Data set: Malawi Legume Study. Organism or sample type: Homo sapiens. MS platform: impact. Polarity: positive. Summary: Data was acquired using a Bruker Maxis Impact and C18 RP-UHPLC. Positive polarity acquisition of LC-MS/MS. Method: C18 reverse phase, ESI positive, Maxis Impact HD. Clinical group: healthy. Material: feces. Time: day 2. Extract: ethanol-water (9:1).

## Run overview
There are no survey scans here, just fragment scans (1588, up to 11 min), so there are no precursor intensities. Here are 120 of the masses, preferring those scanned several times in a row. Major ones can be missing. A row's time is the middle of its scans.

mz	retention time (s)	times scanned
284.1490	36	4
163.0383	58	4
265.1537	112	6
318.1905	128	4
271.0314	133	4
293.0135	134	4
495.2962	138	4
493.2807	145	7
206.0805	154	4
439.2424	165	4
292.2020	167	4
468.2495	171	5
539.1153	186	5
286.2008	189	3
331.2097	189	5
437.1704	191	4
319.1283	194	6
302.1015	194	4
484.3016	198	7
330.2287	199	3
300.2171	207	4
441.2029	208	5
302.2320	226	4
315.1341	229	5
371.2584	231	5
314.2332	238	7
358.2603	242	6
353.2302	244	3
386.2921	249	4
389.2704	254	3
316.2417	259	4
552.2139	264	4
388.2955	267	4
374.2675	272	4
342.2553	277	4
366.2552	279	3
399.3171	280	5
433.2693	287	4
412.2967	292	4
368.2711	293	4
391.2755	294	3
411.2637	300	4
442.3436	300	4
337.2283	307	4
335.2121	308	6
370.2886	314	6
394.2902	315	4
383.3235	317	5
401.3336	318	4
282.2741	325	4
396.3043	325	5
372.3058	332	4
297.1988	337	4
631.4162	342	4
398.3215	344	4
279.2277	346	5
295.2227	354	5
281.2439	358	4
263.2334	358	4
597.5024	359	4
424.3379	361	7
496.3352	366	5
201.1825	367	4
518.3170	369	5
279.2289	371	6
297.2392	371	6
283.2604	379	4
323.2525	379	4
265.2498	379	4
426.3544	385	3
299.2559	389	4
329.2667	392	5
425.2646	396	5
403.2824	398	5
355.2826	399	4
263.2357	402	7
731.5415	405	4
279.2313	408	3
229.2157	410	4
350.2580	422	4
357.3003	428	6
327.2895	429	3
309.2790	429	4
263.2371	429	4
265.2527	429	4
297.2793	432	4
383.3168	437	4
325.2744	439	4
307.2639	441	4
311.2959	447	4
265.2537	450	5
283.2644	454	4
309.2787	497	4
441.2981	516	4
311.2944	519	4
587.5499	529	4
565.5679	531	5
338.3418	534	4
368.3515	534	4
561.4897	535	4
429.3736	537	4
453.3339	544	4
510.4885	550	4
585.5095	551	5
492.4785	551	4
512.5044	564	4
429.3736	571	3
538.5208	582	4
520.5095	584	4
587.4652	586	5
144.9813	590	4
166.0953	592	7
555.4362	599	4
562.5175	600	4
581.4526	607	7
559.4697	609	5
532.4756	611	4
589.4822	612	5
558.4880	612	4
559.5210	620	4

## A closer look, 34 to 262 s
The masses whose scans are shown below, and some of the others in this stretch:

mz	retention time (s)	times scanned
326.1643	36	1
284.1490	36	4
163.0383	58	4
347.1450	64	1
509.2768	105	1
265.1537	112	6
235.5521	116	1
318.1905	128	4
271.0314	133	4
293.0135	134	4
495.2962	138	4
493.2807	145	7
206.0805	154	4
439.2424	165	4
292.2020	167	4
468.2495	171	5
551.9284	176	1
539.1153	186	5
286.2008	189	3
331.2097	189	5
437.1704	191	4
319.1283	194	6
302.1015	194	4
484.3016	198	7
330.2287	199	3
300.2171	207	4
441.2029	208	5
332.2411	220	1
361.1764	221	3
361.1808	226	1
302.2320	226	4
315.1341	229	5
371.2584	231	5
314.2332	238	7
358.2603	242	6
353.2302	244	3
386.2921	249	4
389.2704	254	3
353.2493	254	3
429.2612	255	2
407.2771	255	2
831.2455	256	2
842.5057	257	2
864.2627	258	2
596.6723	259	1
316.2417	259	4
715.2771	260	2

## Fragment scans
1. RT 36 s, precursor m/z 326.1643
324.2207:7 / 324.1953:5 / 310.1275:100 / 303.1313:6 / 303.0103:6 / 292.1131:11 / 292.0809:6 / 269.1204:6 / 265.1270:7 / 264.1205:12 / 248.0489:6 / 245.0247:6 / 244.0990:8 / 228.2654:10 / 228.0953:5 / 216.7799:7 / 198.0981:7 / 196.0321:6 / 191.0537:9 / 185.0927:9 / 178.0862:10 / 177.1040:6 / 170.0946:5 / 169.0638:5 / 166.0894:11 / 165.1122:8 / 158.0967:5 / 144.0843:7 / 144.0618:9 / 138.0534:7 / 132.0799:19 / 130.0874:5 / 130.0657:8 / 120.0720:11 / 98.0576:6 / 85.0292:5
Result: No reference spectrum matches. Formula: undetermined. Small ions: 158.0967 C11H12N+, 132.0799 C9H10N+, 130.0657 C9H8N+.

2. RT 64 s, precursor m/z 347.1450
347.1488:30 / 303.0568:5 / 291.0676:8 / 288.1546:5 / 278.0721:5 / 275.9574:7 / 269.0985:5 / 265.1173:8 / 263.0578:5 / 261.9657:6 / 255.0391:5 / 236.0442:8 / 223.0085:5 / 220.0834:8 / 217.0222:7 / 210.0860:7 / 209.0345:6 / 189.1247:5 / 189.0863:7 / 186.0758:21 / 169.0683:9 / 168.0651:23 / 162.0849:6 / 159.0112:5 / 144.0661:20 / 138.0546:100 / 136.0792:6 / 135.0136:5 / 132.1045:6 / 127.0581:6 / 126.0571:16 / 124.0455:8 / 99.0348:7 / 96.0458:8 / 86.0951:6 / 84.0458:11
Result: Best ion formula, uncertain: C14H23N2O8+.
Peak assignments:
- 269.0985 C8H17N2O8+ (loss of C6H6)
- 265.1173 C13H17N2O4+
- 189.0863 C7H13N2O4+
- 186.0758 C8H12NO4+
- 168.0651 C8H10NO3+
- 144.0661 C6H10NO3+
- 138.0546 C7H8NO2+
- 86.0951 C5H12N+

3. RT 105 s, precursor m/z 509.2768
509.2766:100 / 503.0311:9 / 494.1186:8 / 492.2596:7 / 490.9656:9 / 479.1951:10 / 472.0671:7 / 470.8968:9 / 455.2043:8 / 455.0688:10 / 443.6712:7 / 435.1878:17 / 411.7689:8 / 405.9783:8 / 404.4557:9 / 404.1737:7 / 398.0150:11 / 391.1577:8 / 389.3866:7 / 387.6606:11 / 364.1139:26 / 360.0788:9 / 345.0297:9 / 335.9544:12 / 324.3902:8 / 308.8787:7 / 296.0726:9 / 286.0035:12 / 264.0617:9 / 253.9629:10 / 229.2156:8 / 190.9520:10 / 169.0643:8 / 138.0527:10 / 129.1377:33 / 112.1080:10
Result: Tentatively IDRX-42, Cn1cc(-c2ccc(CNc3cc(-c4cnc5cc(OCCCN6CCCC6)ccn45)ncn3)cc2)cn1 (C29H32N8O, [M+H]+).

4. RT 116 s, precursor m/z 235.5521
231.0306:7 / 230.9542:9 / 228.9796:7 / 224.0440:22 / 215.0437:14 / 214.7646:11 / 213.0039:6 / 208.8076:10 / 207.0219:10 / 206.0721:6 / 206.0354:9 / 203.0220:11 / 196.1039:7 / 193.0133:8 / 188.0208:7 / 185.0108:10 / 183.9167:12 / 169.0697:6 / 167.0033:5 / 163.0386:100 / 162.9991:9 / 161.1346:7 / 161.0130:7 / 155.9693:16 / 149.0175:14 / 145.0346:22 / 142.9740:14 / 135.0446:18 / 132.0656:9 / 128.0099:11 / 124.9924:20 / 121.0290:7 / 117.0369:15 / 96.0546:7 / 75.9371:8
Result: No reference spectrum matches. Formula: undetermined.

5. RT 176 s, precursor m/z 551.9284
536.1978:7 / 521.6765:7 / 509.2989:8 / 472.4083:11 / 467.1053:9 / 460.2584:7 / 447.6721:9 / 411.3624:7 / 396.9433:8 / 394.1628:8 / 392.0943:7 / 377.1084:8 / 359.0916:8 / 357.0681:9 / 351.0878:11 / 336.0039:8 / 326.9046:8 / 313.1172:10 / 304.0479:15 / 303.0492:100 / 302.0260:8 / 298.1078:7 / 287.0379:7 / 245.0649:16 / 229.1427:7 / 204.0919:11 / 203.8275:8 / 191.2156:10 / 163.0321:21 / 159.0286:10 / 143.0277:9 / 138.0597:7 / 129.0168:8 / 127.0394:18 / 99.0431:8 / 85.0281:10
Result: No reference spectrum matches. Formula: undetermined. Small ions: 127.0394 C6H7O3+, 85.0281 C4H5O2+.

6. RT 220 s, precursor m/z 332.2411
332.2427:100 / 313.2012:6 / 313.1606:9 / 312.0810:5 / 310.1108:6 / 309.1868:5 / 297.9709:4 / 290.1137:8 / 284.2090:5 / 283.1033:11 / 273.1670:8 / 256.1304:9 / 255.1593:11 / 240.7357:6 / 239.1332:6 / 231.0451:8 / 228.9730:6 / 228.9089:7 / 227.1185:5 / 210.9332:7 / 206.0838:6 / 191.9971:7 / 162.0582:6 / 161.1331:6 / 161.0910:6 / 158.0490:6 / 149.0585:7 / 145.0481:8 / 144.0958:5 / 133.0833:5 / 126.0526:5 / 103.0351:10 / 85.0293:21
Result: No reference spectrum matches. Formula: undetermined. Neutral losses: C3H9N to 273.1670.

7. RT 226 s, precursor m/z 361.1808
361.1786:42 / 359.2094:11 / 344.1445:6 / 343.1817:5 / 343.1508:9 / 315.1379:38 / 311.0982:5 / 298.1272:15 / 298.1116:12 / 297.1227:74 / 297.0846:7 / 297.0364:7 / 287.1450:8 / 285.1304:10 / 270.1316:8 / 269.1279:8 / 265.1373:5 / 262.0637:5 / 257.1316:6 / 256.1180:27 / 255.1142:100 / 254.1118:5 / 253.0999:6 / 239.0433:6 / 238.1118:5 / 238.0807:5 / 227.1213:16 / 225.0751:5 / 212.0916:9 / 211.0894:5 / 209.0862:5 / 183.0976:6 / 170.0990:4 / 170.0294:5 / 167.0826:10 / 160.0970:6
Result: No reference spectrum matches. Formula: undetermined. Neutral losses: C2H6O to 315.1379. Small ions: 160.0970 C7H14NO3+.

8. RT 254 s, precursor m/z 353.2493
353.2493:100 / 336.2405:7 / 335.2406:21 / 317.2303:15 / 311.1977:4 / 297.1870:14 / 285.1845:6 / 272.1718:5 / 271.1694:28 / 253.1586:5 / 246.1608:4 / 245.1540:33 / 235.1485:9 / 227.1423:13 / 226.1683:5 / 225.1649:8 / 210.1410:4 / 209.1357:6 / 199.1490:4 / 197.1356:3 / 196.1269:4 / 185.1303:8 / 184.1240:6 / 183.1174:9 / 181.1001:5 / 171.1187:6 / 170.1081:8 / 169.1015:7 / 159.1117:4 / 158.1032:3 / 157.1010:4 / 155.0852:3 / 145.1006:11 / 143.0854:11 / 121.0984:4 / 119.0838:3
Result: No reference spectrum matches. Formula: undetermined. Neutral losses: C4H8 to 297.1870. Small ions: 169.1015 C13H13+, 157.1010 C12H13+, 155.0852 C12H11+, 145.1006 C11H13+, 143.0854 C11H11+.

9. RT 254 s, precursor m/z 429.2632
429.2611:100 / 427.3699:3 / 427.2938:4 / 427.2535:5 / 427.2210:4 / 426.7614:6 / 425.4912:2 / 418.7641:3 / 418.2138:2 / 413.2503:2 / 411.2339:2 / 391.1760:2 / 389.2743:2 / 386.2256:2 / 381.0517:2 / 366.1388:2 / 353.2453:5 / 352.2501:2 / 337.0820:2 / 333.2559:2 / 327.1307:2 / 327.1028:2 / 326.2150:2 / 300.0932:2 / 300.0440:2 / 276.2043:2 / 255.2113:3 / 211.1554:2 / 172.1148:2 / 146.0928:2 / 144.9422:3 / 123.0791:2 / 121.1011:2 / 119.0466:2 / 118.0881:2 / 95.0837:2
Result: Best ion formula, uncertain: C24H38NaO5+. This scan alone may not settle the call.

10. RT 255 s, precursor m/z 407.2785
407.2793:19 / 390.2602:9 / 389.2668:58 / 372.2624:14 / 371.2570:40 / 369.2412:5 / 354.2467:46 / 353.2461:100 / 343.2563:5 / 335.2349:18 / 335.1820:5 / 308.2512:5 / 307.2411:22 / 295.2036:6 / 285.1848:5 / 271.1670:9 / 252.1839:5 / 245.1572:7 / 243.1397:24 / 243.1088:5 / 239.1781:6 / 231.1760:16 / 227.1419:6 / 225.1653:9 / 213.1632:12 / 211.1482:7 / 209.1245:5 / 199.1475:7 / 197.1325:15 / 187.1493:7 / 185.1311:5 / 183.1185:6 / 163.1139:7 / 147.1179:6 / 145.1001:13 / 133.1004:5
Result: Tentatively 3-alpha-7-beta-12-keto, CC(CCC(=O)O)C1CCC2C3C(O)CC4CC(O)CCC4(C)C3CC(=O)C12C (C24H38O5, [M+H]+). Class: Steroids and steroid derivatives.
Peak assignments:
- 407.2793 C24H39O5+ precursor
- 389.2668 C24H37O4+ (loss of H2O)
- 371.2570 C24H35O3+ (loss of 2 H2O)
- 353.2461 C24H33O2+ (loss of 3 H2O)
- 335.2349 C24H31O+
- 335.1820 C19H27O5+ (loss of C5H12)
- 307.2411 C23H31+
- 295.2036 C21H27O+
- 213.1632 C16H21+
- 211.1482 C16H19+
- 199.1475 C15H19+
- 197.1325 C15H17+
- 185.1311 C14H17+
- 145.1001 C11H13+
- 133.1004 C10H13+
Possible structures for C24H38O5 [M+H]+ (probability):
- 0.56 3-alpha-7-beta-12-keto, CC(CCC(=O)O)C1CCC2C3C(O)CC4CC(O)CCC4(C)C3CC(=O)C12C
- 0.05 3alpha,12beta-Dihydroxy-11-oxo-5beta-cholan-24-oic Acid, CC(CCC(=O)O)C1CCC2C3CCC4CC(O)CCC4(C)C3C(=O)C(O)C12C
- 0.04 CC(CCC(=O)O)C1CC(=O)C2C3CCC4CC(O)CCC4(C)C3CC(O)C12C
- 0.35 not listed

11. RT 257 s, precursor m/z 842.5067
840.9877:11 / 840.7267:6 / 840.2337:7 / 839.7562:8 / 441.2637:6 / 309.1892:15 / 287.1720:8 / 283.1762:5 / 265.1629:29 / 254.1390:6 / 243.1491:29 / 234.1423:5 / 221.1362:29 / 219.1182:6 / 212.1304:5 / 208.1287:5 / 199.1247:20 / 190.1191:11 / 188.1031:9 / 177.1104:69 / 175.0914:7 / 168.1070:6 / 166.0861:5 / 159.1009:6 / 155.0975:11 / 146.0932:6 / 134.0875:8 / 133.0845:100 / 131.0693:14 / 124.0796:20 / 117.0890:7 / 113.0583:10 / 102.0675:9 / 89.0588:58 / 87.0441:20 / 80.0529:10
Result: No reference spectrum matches. Formula: undetermined. Small ions: 89.0588 C4H9O2+, 87.0441 C4H7O2+.

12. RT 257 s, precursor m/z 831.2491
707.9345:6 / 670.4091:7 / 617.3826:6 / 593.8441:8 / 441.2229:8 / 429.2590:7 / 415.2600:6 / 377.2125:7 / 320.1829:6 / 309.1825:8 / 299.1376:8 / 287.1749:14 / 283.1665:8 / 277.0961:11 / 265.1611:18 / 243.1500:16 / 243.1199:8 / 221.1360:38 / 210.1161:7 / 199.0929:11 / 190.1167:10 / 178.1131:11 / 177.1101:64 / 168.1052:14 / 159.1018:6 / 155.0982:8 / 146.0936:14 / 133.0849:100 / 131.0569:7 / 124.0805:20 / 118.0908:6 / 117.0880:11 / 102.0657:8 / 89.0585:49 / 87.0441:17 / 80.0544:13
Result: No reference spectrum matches. Formula: undetermined. Small ions: 159.1018 C8H15O3+, 89.0585 C4H9O2+, 87.0441 C4H7O2+.

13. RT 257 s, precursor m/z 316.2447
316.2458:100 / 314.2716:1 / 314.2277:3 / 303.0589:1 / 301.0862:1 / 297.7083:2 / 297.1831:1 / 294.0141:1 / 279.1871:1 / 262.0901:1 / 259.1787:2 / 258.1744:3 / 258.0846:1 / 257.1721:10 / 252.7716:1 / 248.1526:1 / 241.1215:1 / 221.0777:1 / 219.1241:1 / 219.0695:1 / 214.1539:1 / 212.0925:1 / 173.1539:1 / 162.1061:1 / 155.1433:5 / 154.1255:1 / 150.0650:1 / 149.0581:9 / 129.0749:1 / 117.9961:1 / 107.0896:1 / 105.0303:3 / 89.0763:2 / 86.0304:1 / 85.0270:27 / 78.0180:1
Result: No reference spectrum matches. Formula: undetermined. Neutral losses: C3H9N to 257.1721.

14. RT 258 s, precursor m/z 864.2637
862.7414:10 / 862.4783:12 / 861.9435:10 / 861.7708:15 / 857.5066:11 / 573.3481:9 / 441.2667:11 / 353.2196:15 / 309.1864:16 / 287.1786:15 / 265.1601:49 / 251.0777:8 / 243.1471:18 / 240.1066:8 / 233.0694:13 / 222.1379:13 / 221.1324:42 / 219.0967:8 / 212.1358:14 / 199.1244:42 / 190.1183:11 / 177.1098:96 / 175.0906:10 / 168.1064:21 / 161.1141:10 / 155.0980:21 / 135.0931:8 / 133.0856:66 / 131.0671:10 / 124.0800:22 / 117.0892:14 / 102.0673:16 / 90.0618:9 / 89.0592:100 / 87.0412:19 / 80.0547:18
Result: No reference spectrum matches. Formula: undetermined. Small ions: 89.0592 C4H9O2+.

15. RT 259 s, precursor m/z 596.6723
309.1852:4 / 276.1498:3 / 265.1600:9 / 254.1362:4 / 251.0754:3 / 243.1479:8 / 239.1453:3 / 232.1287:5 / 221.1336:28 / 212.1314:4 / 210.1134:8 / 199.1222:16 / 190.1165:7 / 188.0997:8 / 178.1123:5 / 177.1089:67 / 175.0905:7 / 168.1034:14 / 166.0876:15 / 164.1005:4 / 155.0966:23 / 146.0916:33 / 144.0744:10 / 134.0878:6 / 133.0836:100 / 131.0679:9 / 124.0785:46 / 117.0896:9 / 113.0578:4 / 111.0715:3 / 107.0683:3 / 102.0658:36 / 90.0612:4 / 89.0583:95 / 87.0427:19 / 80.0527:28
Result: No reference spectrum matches. Formula: undetermined. Small ions: 146.0916 C5H12N3O2+, 87.0427 C4H7O2+.

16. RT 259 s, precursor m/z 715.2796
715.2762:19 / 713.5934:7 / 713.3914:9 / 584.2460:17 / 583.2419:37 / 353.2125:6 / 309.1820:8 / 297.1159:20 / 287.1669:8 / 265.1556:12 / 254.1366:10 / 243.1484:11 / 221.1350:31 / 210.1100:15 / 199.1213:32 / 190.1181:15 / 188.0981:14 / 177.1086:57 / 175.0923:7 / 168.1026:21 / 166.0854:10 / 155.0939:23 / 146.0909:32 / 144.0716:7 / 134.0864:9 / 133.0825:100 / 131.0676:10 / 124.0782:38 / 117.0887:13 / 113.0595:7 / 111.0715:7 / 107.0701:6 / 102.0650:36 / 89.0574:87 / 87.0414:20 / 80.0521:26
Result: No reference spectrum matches. Formula: undetermined. Small ions: 146.0909 C5H12N3O2+, 107.0701 C4H11O3+, 102.0650 C3H8N3O+.

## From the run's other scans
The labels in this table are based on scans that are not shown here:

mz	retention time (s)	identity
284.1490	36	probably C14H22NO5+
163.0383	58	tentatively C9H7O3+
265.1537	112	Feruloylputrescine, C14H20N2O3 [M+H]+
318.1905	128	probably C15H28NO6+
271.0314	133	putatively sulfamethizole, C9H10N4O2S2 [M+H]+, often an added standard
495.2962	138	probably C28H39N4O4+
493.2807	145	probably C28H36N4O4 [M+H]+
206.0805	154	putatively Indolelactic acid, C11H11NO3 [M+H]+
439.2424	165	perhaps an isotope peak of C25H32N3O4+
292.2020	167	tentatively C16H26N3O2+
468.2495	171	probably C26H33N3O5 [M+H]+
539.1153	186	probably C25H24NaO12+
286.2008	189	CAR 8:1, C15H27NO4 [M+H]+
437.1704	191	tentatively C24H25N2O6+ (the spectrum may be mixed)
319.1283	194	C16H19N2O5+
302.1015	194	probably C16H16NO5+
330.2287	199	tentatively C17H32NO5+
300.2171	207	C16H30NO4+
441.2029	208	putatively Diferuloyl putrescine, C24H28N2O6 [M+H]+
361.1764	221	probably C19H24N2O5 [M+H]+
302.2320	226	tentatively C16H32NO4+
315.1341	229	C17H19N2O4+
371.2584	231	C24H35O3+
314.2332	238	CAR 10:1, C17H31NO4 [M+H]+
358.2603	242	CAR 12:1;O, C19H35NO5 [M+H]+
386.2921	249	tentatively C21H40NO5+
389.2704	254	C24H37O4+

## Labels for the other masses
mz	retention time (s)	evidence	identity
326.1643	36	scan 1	unknown
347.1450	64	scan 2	tentatively C14H23N2O8+
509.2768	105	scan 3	tentatively IDRX-42, C29H32N8O [M+H]+
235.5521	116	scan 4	unknown
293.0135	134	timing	probably [M+Na]+ of the molecule that gives 271.0314 (putatively sulfamethizole), often an added standard
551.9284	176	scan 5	unknown
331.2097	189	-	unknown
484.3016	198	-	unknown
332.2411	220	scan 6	unknown
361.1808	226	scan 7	unknown
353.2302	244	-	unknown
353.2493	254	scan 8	unknown
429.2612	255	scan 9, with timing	probably [M+Na]+ of the molecule that gives 407.2771 (tentatively 3-alpha-7-beta-12-keto)
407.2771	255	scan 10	tentatively 3-alpha-7-beta-12-keto, C24H38O5 [M+H]+
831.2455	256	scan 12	unknown
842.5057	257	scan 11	unknown
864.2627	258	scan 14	unknown
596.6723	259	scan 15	unknown
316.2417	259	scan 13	unknown
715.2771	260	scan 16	unknown

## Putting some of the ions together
- At 133 s, 2 masses probably come from one molecule, putatively sulfamethizole (C9H10N4O2S2), often an added standard: 271.0314 [M+H]+ and 293.0135 [M+Na]+.
- At 255 s, 2 masses probably come from one molecule, tentatively 3-alpha-7-beta-12-keto (C24H38O5): 407.2771 [M+H]+ and 429.2612 [M+Na]+.